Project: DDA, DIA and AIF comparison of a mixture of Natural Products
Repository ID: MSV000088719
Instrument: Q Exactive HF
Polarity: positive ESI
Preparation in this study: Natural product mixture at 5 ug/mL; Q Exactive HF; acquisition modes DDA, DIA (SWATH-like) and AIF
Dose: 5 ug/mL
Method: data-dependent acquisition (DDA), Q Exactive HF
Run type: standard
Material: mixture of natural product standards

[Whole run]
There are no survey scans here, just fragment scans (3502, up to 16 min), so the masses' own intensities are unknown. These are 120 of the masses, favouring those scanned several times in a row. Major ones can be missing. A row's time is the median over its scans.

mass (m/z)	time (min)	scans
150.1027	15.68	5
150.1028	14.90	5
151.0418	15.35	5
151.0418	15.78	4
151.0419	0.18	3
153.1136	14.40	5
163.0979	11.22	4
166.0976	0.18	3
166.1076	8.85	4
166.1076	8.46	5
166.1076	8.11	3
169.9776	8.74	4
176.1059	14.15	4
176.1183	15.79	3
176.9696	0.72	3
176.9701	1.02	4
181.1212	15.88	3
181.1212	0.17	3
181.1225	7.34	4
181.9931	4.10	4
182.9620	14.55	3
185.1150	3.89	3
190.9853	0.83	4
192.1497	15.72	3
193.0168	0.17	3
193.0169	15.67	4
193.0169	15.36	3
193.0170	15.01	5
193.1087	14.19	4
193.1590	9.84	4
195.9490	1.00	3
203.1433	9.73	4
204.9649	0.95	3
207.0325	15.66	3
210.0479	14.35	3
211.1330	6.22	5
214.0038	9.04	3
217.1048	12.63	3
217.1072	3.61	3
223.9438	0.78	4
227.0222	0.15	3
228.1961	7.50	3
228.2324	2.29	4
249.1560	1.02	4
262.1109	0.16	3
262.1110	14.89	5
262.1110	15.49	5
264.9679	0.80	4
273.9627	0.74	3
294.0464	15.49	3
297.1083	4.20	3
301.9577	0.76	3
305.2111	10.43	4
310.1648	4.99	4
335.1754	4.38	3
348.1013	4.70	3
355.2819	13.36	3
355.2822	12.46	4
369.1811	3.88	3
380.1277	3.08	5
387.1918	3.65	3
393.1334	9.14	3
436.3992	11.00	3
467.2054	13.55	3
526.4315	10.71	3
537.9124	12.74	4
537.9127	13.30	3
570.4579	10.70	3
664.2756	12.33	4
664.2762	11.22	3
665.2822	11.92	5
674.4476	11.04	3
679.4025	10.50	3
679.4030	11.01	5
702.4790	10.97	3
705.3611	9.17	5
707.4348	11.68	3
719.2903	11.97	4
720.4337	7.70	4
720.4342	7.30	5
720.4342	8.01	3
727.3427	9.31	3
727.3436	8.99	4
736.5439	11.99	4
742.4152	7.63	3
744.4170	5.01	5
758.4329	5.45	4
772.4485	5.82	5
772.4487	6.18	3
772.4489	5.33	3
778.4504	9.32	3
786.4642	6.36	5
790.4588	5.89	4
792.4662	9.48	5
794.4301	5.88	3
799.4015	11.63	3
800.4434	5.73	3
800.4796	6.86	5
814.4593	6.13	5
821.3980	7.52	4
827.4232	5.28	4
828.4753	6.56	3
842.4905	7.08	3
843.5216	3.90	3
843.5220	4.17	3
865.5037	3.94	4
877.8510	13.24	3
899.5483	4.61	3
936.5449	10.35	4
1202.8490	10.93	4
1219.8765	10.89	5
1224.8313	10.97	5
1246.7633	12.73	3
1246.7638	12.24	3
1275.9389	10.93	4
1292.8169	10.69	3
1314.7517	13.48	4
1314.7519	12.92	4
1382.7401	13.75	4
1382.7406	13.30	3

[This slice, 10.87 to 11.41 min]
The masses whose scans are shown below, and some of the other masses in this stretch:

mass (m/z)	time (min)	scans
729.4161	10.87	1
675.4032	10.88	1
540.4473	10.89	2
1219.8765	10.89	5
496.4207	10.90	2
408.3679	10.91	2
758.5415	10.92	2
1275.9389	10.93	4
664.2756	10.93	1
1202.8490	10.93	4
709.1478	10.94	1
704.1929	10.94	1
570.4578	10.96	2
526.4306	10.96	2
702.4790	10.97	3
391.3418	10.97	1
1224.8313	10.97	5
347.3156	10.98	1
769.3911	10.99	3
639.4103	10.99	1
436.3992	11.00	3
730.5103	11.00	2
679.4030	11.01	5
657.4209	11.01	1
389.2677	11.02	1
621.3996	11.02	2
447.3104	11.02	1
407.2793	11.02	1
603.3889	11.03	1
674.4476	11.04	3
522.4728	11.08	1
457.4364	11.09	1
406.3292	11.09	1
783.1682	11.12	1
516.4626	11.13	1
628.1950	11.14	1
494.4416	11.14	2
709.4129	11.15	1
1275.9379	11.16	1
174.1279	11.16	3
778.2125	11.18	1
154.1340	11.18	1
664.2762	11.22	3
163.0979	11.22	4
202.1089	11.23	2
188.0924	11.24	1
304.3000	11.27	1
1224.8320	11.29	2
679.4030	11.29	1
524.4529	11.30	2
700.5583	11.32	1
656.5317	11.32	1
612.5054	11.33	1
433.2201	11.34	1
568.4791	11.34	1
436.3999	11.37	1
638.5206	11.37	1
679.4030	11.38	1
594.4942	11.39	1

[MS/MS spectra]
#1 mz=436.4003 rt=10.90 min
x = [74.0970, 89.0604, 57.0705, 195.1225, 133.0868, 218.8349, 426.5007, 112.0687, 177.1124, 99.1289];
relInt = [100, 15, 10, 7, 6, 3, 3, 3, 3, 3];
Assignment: Best ion formula, uncertain: C24H54NO5+. Confidence 0.87. Likely class: Organooxygen compounds.
Peak assignments:
  57.0705 C4H9+
  195.1225 C8H19O5+

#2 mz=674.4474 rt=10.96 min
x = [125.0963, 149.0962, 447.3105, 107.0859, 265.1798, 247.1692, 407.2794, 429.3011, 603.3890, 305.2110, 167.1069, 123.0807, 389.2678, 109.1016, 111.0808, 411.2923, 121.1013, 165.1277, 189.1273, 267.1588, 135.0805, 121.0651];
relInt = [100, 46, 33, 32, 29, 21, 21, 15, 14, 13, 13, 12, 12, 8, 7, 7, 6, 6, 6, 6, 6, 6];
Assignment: Tentatively Monensin B, COC(C(C)C(=O)O)C(C)C1OC2(CCC(C)(C3CCC(C)(C4OC(C5OC(O)(CO)C(C)CC5C)CC4C)O3)O2)CC(O)C1C or a related isomer (C35H60O11, [M+NH4]+). Confidence 0.52. Likely class: Fatty Acyls.
Possible structures for C35H60O11 [M+NH4]+ (probability):
  Monensin B, COC(C(C)C(=O)O)C(C)C1OC2(CCC(C)(C3CCC(C)(C4OC(C5OC(O)(CO)C(C)CC5C)CC4C)O3)O2)CC(O)C1C, p=37%
  CCC1(C2OC(C3OC(O)(CO)C(C)CC3C)CC2C)CCC(C2(C)CCC3(CC(O)C(C)C(C(C)C(O)C(C)C(=O)O)O3)O2)O1, p=5%
  none of these, p=58%
Peak assignments:
  107.0859 C8H11+
  109.1016 C8H13+
  111.0808 C7H11O+
  121.0651 C8H9O+
  121.1013 C9H13+
  123.0807 C8H11O+
  125.0963 C8H13O+
  135.0805 C9H11O+
  149.0962 C10H13O+
  165.1277 C11H17O+
  167.1069 C10H15O2+
  189.1273 C13H17O+
  247.1692 C16H23O2+
  265.1798 C16H25O3+
  267.1588 C15H23O4+
  305.2110 C19H29O3+
  407.2794 C24H39O5+
  603.3890 C35H55O8+

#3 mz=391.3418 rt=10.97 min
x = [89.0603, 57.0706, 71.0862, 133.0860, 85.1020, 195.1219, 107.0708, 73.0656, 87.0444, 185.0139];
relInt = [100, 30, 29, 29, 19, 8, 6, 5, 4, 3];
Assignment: Tentatively 2-[2-[2-(2-tetradecoxyethoxy)ethoxy]ethoxy]ethanol, CCCCCCCCCCCCCCOCCOCCOCCOCCO or a related isomer (C22H46O5, [M+H]+). Confidence 0.65. Likely class: Organooxygen compounds.
Peak assignments:
  57.0706 C4H9+
  71.0862 C5H11+
  73.0656 C4H9O+
  85.1020 C6H13+
  107.0708 C4H11O3+

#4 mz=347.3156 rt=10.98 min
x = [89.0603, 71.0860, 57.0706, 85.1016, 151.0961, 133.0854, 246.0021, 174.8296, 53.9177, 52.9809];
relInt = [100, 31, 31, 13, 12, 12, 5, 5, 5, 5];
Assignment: [M+H]+ of C20H42O4; probably 2-[2-(2-tetradecoxyethoxy)ethoxy]ethanol, CCCCCCCCCCCCCCOCCOCCOCCO or a near isomer. Confidence 0.71. Likely class: Organooxygen compounds.
Peak assignments:
  57.0706 C4H9+
  71.0860 C5H11+
  85.1016 C6H13+
  151.0961 C6H15O4+

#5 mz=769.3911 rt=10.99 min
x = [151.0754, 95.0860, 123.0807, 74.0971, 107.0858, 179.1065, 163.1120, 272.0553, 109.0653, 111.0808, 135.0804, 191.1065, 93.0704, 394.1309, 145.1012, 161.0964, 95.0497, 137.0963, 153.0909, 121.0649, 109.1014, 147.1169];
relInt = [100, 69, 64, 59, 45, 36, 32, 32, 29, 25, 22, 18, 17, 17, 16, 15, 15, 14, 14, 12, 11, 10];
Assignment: Ion C41H57N2O12+, likely [M+H]+ of C41H56N2O12; structure open. Confidence 0.86.
Possible structures for C41H56N2O12 [M+H]+ (probability):
  CCN(CC)C(=O)COc1cc2c(O)c3c(O)c(C)c4c(c13)C(=O)C(C)(OC=CC(OC)C(C)C(O)C(C)C(O)C(C)C(O)C(C)C=CC=C(C)C(=O)N2)O4, p=29%
  CCCNCc1c2c(O)c3c(O)c(C)c4c(c3c1O)C(=O)C(C)(OC=CC(OC)C(C)C(OC(C)=O)C(C)C(O)C(C)C(O)C(C)C=CC=C(C)C(=O)N2)O4, p=7%
  none of these, p=64%
Peak assignments:
  74.0971 C4H12N+
  93.0704 C7H9+
  95.0497 C6H7O+
  95.0860 C7H11+
  107.0858 C8H11+
  109.0653 C7H9O+
  109.1014 C8H13+
  111.0808 C7H11O+
  121.0649 C8H9O+
  123.0807 C8H11O+
  135.0804 C9H11O+
  137.0963 C9H13O+
  145.1012 C11H13+
  147.1169 C11H15+
  151.0754 C9H11O2+
  153.0909 C9H13O2+
  161.0964 C11H13O+
  163.1120 C11H15O+
  179.1065 C11H15O2+
  191.1065 C12H15O2+
  272.0553 C14H10NO5+
  394.1309 C25H18N2O3+•

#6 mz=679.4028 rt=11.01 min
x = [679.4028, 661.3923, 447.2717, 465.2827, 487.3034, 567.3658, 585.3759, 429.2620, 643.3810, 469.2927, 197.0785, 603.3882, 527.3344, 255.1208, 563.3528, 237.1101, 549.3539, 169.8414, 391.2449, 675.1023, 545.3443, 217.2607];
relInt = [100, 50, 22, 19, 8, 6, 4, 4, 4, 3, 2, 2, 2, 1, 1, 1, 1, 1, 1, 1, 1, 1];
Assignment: Appears at about the same time as scan 2, and together they fit one molecule, C35H60O11, as [M+NH4]+ there and [M+Na]+ here. Tentatively Monensin B, COC(C(C)C(=O)O)C(C)C1OC2(CCC(C)(C3CCC(C)(C4OC(C5OC(O)(CO)C(C)CC5C)CC4C)O3)O2)CC(O)C1C or a related isomer (C35H60O11, [M+Na]+). Confidence 0.52. Likely class: Fatty Acyls.
Possible structures for C35H60O11 [M+Na]+ (probability):
  Monensin B, COC(C(C)C(=O)O)C(C)C1OC2(CCC(C)(C3CCC(C)(C4OC(C5OC(O)(CO)C(C)CC5C)CC4C)O3)O2)CC(O)C1C, p=43%
  none of these, p=57%
Peak assignments:
  429.2620 C24H38NaO5+
  447.2717 C24H40NaO6+
  465.2827 C24H42NaO7+
  469.2927 C27H42NaO5+
  487.3034 C27H44NaO6+
  585.3759 C33H54NaO7+ (C2H6O4 lost)
  661.3923 C35H58NaO10+ (H2O lost)
  679.4028 C35H60NaO11+ (precursor)

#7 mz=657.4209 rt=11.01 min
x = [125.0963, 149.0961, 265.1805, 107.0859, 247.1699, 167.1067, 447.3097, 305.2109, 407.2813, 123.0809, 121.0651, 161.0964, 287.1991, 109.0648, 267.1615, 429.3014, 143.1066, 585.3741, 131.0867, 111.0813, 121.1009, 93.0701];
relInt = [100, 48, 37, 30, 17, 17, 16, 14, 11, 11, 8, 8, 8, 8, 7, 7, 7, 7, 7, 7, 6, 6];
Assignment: Appears at about the same time as scan 2, and together they fit one molecule, C35H60O11, as [M+NH4]+ there and [M+H]+ here. Tentatively Monensin B, COC(C(C)C(=O)O)C(C)C1OC2(CCC(C)(C3CCC(C)(C4OC(C5OC(O)(CO)C(C)CC5C)CC4C)O3)O2)CC(O)C1C or a related isomer (C35H60O11, [M+H]+). Confidence 0.51. Likely class: Fatty Acyls.
Possible structures for C35H60O11 [M+H]+ (probability):
  Monensin B, COC(C(C)C(=O)O)C(C)C1OC2(CCC(C)(C3CCC(C)(C4OC(C5OC(O)(CO)C(C)CC5C)CC4C)O3)O2)CC(O)C1C, p=28%
  CCC1(C2OC(C3OC(O)(CO)C(C)CC3C)CC2C)CCC(C2(C)CCC3(CC(O)C(C)C(C(C)C(O)C(C)C(=O)O)O3)O2)O1, p=3%
  none of these, p=69%
Peak assignments:
  93.0701 C7H9+
  107.0859 C8H11+
  109.0648 C7H9O+
  111.0813 C7H11O+
  121.0651 C8H9O+
  121.1009 C9H13+
  123.0809 C8H11O+
  125.0963 C8H13O+
  131.0867 C10H11+
  143.1066 C8H15O2+
  149.0961 C10H13O+
  161.0964 C11H13O+
  167.1067 C10H15O2+
  247.1699 C16H23O2+
  265.1805 C16H25O3+
  305.2109 C19H29O3+
  447.3097 C27H43O5+

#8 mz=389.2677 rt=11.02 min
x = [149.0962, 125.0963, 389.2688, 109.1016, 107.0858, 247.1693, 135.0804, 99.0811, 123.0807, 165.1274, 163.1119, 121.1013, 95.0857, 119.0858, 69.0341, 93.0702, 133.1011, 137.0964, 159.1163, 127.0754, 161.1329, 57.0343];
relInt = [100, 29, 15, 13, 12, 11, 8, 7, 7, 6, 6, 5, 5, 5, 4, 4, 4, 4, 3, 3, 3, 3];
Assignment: Best ion formula, uncertain: C24H37O4+. May be an in-source fragment. Confidence 0.82.
Peak assignments:
  69.0341 C4H5O+
  93.0702 C7H9+
  95.0857 C7H11+
  99.0811 C6H11O+
  107.0858 C8H11+
  109.1016 C8H13+
  119.0858 C9H11+
  121.1013 C9H13+
  123.0807 C8H11O+
  125.0963 C8H13O+
  135.0804 C9H11O+
  149.0962 C10H13O+
  163.1119 C11H15O+
  165.1274 C11H17O+
  247.1693 C16H23O2+
  389.2688 C24H37O4+ (precursor)

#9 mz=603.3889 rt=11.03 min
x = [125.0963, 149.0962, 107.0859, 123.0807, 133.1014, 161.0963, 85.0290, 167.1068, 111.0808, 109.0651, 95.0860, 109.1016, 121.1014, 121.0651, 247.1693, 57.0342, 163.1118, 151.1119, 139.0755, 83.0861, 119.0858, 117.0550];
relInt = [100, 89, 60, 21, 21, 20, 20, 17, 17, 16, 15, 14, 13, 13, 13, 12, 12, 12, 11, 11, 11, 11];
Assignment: Best ion formula, uncertain: C35H55O8+. Confidence 0.78.
Peak assignments:
  57.0342 C3H5O+
  83.0861 C6H11+
  85.0290 C4H5O2+
  95.0860 C7H11+
  107.0859 C8H11+
  109.0651 C7H9O+
  109.1016 C8H13+
  111.0808 C7H11O+
  117.0550 C5H9O3+
  119.0858 C9H11+
  121.0651 C8H9O+
  121.1014 C9H13+
  123.0807 C8H11O+
  125.0963 C8H13O+
  133.1014 C10H13+
  139.0755 C8H11O2+
  149.0962 C10H13O+
  151.1119 C10H15O+
  161.0963 C11H13O+
  163.1118 C11H15O+
  167.1068 C10H15O2+
  247.1693 C16H23O2+

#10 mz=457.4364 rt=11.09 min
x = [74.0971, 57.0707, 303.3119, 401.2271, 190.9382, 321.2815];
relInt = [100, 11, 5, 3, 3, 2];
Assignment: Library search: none. Formula candidates: C27H57N2O3+ 0.32. By mass alone: 74.0971 C4H12N+.

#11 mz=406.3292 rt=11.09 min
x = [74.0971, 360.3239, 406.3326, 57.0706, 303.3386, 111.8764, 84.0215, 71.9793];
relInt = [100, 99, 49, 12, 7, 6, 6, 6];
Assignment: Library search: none. No formula scored well. Mass differences fit CH2O2 to 360.3239. By mass alone: 74.0971 C4H12N+.

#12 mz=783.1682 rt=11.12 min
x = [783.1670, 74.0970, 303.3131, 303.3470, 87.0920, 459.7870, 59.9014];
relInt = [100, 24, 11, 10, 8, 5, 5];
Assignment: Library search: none. No formula scored well. By mass alone: 87.0920 C4H11N2+, 74.0970 C4H12N+.

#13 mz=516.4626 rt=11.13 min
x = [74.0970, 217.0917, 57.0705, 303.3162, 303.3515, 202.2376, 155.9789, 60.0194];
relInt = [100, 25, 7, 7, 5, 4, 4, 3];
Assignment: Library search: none. Formula candidates: C30H62NO5+ 0.50. By mass alone: 74.0970 C4H12N+.

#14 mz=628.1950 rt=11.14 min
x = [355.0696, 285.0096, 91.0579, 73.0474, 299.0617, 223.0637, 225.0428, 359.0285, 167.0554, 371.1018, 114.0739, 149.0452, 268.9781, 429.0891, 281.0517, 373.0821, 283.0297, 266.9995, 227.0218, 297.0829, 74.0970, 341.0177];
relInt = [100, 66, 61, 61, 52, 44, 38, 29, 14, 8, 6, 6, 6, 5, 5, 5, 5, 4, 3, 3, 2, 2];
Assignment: Likely siloxane background ion. Confidence 0.95.

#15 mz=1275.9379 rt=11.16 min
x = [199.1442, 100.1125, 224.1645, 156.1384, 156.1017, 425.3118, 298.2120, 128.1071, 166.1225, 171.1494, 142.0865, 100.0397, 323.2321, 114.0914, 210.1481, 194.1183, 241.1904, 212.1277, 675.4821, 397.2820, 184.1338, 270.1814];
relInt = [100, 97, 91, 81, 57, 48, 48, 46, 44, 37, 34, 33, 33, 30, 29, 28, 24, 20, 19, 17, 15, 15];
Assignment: Ion formula C66H123N12O12+; adduct and structure open. Confidence 0.91.
Peak assignments:
  100.0397 C4H6NO2+
  100.1125 C6H14N+
  114.0914 C6H12NO+
  128.1071 C7H14NO+
  142.0865 C7H12NO2+
  156.1017 C8H14NO2+
  156.1384 C9H18NO+
  166.1225 C10H16NO+
  171.1494 C9H19N2O+
  184.1338 C10H18NO2+
  194.1183 C11H16NO2+
  199.1442 C10H19N2O2+
  210.1481 C10H18N4O+•
  212.1277 C11H18NO3+
  224.1645 C13H22NO2+
  270.1814 C13H24N3O3+
  323.2321 C16H29N5O2+•

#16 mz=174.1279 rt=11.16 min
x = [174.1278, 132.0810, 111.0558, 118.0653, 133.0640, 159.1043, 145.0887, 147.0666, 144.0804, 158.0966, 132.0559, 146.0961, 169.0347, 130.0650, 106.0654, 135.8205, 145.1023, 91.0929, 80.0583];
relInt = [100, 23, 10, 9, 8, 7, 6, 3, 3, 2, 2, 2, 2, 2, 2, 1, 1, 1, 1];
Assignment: [M+H]+ of C12H15N, probably 2,2,4-Trimethyl-1,2-dihydroquinoline, CC1=CC(C)(C)Nc2ccccc21. Confidence 0.84. Likely class: Quinolines and derivatives.
Possible structures for C12H15N [M+H]+ (probability):
  2,2,4-Trimethyl-1,2-dihydroquinoline, CC1=CC(C)(C)Nc2ccccc21, p=84%
  none of these, p=16%
Peak assignments:
  106.0654 C7H8N+ (C5H8 lost)
  118.0653 C8H8N+ (C4H8 lost)
  130.0650 C9H8N+ (C3H8 lost)
  132.0810 C9H10N+ (C3H6 lost)
  144.0804 C10H10N+ (C2H6 lost)
  145.0887 C10H11N+•
  145.1023 C11H13+ (CH3N lost)
  146.0961 C10H12N+ (C2H4 lost)
  158.0966 C11H12N+ (CH4 lost)
  159.1043 C11H13N+•
  174.1278 C12H16N+ (precursor)

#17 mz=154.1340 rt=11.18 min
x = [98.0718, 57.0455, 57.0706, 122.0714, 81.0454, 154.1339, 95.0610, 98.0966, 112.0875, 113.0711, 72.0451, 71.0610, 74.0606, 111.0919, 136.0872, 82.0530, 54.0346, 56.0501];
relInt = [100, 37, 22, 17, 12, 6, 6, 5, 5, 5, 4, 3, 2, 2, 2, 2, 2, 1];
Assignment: Ion C8H16N3+, likely [M+H]+ of C8H15N3; structure open. Confidence 0.94.
Peak assignments:
  57.0455 C2H5N2+ (C6H11N lost)
  57.0706 C4H9+ (C4H7N3 lost)
  81.0454 C4H5N2+ (C4H11N lost)
  95.0610 C5H7N2+ (C3H9N lost)
  98.0718 C4H8N3+ (C4H8 lost)
  98.0966 C6H12N+ (C2H4N2 lost)
  112.0875 C5H10N3+ (C3H6 lost)
  154.1339 C8H16N3+ (precursor)

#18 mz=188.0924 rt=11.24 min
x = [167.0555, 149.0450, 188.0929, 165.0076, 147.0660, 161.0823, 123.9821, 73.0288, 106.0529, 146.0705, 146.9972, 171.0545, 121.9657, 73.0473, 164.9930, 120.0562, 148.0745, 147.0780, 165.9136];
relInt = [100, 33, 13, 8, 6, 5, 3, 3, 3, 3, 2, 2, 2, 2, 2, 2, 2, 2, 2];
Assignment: Likely siloxane background ion. Confidence 0.95.

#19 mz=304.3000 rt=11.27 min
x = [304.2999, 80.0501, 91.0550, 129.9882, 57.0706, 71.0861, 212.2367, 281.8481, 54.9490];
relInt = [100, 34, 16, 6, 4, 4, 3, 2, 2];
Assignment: [M]+ of C21H38N; probably Cetylpyridinium, CCCCCCCCCCCCCCCC[n+]1ccccc1 or a near isomer. Confidence 0.90. Likely class: Pyridines and derivatives.
Peak assignments:
  57.0706 C4H9+
  71.0861 C5H11+
  80.0501 C5H6N+
  91.0550 C7H7+
  212.2367 C14H30N+ (C7H8 lost)
  304.2999 C21H38N+ (precursor)

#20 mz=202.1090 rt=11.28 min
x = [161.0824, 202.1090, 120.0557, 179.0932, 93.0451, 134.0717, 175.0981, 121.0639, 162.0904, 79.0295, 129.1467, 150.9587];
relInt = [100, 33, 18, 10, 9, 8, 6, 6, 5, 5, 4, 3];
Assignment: Ion formula C10H12N5+; adduct and structure open. Confidence 1.00.
Peak assignments:
  79.0295 C4H3N2+
  93.0451 C5H5N2+
  120.0557 C6H6N3+ (C4H6N2 lost)
  134.0717 C7H8N3+ (C3H4N2 lost)
  161.0824 C8H9N4+ (C2H3N lost)
  175.0981 C9H11N4+ (HCN lost)
  202.1090 C10H12N5+ (precursor)

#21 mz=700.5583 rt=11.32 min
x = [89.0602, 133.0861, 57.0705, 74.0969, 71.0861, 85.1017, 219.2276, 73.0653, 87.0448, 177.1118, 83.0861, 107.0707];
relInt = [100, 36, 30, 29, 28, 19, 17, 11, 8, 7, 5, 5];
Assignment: Ion formula C36H78NO11+; adduct and structure open. Confidence 0.98. Likely class: Organooxygen compounds.
Peak assignments:
  57.0705 C4H9+
  71.0861 C5H11+
  73.0653 C4H9O+
  83.0861 C6H11+
  85.1017 C6H13+
  87.0448 C4H7O2+
  89.0602 C4H9O2+
  107.0707 C4H11O3+
  133.0861 C6H13O3+
  177.1118 C8H17O4+

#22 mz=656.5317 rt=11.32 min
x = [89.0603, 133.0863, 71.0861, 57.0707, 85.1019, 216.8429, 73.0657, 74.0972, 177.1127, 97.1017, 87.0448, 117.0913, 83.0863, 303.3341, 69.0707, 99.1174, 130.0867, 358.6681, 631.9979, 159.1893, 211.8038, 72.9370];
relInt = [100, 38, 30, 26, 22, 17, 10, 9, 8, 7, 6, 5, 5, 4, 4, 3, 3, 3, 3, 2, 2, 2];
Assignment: [M+NH4]+ of C34H70O10; probably CCCCCCCCCCCCCCCCOCCOCCOCCOCCOCCOCCOCCOCCOCCO or a near isomer. Confidence 0.70. Likely class: Organooxygen compounds.
Peak assignments:
  57.0707 C4H9+
  71.0861 C5H11+
  73.0657 C4H9O+
  83.0863 C6H11+
  85.1019 C6H13+
  87.0448 C4H7O2+
  97.1017 C7H13+
  117.0913 C6H13O2+

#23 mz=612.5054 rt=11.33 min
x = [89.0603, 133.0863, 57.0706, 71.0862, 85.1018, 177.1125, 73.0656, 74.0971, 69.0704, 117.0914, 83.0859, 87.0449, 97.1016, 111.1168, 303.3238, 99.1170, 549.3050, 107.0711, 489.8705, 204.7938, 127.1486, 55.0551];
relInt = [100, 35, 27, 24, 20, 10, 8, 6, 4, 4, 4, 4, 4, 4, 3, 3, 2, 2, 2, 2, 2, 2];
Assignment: Tentatively CCCCCCCCCCCCOCCOCCOCCOCCOCCOCCOCCOCCOCCCC or a related isomer (C32H66O9, [M+NH4]+). Confidence 0.65. Likely class: Organooxygen compounds.
Peak assignments:
  57.0706 C4H9+
  69.0704 C5H9+
  71.0862 C5H11+
  73.0656 C4H9O+
  83.0859 C6H11+
  85.1018 C6H13+
  117.0914 C6H13O2+

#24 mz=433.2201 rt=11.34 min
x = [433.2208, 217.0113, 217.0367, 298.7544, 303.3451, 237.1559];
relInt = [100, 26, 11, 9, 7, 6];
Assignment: Ion C22H34NaO7+, likely [M+Na]+ of C22H34O7; structure open.

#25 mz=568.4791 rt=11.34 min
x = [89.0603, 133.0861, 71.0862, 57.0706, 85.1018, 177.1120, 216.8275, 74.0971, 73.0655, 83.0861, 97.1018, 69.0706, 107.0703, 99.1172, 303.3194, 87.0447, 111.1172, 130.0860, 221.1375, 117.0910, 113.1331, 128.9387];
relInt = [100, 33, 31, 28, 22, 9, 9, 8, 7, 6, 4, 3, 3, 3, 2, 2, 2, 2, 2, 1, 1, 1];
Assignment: Tentatively CCCCCCCCCCCCCCCCOCCOCCOCCOCCOCCOCCOCCO or a related isomer (C30H62O8, [M+NH4]+). Confidence 0.66. Likely class: Organooxygen compounds.
Peak assignments:
  57.0706 C4H9+
  71.0862 C5H11+
  73.0655 C4H9O+
  83.0861 C6H11+
  85.1018 C6H13+

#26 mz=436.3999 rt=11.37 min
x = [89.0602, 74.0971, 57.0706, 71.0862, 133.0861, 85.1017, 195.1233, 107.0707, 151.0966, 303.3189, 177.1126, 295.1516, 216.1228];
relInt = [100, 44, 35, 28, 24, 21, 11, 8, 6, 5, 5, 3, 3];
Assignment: Ion formula C24H54NO5+; adduct and structure open. Confidence 0.99. Likely class: Organooxygen compounds.
Peak assignments:
  57.0706 C4H9+
  71.0862 C5H11+
  85.1017 C6H13+
  107.0707 C4H11O3+
  151.0966 C6H15O4+
  195.1233 C8H19O5+

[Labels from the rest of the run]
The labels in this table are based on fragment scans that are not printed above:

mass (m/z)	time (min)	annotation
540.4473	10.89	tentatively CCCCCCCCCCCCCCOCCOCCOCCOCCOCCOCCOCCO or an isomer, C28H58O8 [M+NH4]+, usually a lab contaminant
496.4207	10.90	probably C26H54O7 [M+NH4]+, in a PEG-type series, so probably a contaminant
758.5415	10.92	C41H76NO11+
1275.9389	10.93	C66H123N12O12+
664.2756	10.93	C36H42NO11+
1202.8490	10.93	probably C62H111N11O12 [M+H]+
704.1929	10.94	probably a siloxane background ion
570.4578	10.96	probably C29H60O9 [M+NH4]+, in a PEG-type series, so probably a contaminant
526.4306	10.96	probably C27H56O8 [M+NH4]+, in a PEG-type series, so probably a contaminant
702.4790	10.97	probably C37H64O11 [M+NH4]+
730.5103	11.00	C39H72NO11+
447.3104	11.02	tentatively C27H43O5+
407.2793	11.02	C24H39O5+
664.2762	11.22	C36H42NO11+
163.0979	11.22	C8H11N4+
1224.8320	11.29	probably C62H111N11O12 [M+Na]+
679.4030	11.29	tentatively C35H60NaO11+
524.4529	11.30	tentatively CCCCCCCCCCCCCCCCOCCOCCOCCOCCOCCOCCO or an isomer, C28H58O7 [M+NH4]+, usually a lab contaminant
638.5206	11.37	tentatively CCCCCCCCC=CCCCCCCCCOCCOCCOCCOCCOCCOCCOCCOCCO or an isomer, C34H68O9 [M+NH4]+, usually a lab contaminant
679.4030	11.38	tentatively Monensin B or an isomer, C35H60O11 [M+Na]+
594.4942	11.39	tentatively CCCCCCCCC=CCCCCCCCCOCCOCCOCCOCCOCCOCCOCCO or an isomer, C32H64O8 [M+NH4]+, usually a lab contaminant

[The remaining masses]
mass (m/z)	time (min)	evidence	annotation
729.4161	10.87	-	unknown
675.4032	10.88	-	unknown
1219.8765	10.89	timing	probably [M+NH4]+ of the molecule that gives 1202.8490 (C62H111N11O12)
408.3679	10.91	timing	probably [M+NH4]+ of the molecule that gives 391.3418 (C22H46O5), usually a lab contaminant
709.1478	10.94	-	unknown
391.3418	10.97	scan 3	tentatively 2-[2-[2-(2-tetradecoxyethoxy)ethoxy]ethoxy]ethanol or an isomer, C22H46O5 [M+H]+, usually a lab contaminant
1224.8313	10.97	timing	probably [M+Na]+ of the molecule that gives 1202.8490 (C62H111N11O12)
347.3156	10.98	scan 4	likely 2-[2-(2-tetradecoxyethoxy)ethoxy]ethanol or an isomer, C20H42O4 [M+H]+, usually a lab contaminant
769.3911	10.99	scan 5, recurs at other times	probably C41H56N2O12 [M+H]+ (perhaps background, or a peak's tail)
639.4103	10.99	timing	probably [M+H-H2O]+ of the molecule that gives 657.4209 (tentatively Monensin B or an isomer)
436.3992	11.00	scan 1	tentatively C24H54NO5+, in a PEG-type series, so probably a contaminant
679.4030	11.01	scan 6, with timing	probably [M+Na]+ of the molecule that gives 657.4209 (tentatively Monensin B or an isomer)
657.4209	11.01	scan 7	tentatively Monensin B or an isomer, C35H60O11 [M+H]+
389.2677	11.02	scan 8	tentatively C24H37O4+
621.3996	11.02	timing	probably [M+H-2H2O]+ of the molecule that gives 657.4209 (tentatively Monensin B or an isomer)
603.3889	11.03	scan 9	tentatively C35H55O8+
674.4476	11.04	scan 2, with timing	probably [M+NH4]+ of the molecule that gives 657.4209 (tentatively Monensin B or an isomer)
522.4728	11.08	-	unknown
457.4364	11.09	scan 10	unknown
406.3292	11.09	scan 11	unknown
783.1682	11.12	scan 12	unknown
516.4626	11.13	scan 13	unknown
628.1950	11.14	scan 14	probably a siloxane background ion
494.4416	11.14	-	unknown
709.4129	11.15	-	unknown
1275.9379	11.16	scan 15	C66H123N12O12+
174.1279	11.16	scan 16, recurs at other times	likely 2,2,4-Trimethyl-1,2-dihydroquinoline, C12H15N [M+H]+, usually a lab contaminant (perhaps background, or a peak's tail)
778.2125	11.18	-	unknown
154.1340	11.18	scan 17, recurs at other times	probably C8H15N3 [M+H]+ (perhaps background, or a peak's tail)
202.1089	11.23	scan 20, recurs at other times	C10H12N5+ (perhaps background, or a peak's tail)
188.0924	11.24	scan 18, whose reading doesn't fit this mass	unknown
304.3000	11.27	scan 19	likely Cetylpyridinium or an isomer, C21H38N [M]+, usually a lab contaminant
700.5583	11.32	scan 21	C36H78NO11+, in a PEG-type series, so probably a contaminant
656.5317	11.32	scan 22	likely CCCCCCCCCCCCCCCCOCCOCCOCCOCCOCCOCCOCCOCCOCCO or an isomer, C34H70O10 [M+NH4]+, usually a lab contaminant
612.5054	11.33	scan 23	tentatively CCCCCCCCCCCCOCCOCCOCCOCCOCCOCCOCCOCCOCCCC or an isomer, C32H66O9 [M+NH4]+, usually a lab contaminant
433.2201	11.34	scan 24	probably C22H34O7 [M+Na]+
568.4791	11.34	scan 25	tentatively CCCCCCCCCCCCCCCCOCCOCCOCCOCCOCCOCCOCCO or an isomer, C30H62O8 [M+NH4]+, usually a lab contaminant
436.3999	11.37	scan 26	C24H54NO5+, in a PEG-type series, so probably a contaminant

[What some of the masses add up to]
- At 10.93 min, 3 masses probably come from one molecule, C62H111N11O12: 1202.8490 [M+H]+, 1224.8313 [M+Na]+ and 1219.8765 [M+NH4]+.
- At 10.97 min, 2 masses probably come from one molecule, tentatively 2-[2-[2-(2-tetradecoxyethoxy)ethoxy]ethoxy]ethanol or an isomer (C22H46O5), usually a lab contaminant: 391.3418 [M+H]+ and 408.3679 [M+NH4]+.
- At 11.01 min, 5 masses probably come from one molecule, tentatively Monensin B or an isomer (C35H60O11): 657.4209 [M+H]+, 679.4030 [M+Na]+, 674.4476 [M+NH4]+, 639.4103 [M+H-H2O]+ and 621.3996 [M+H-2H2O]+.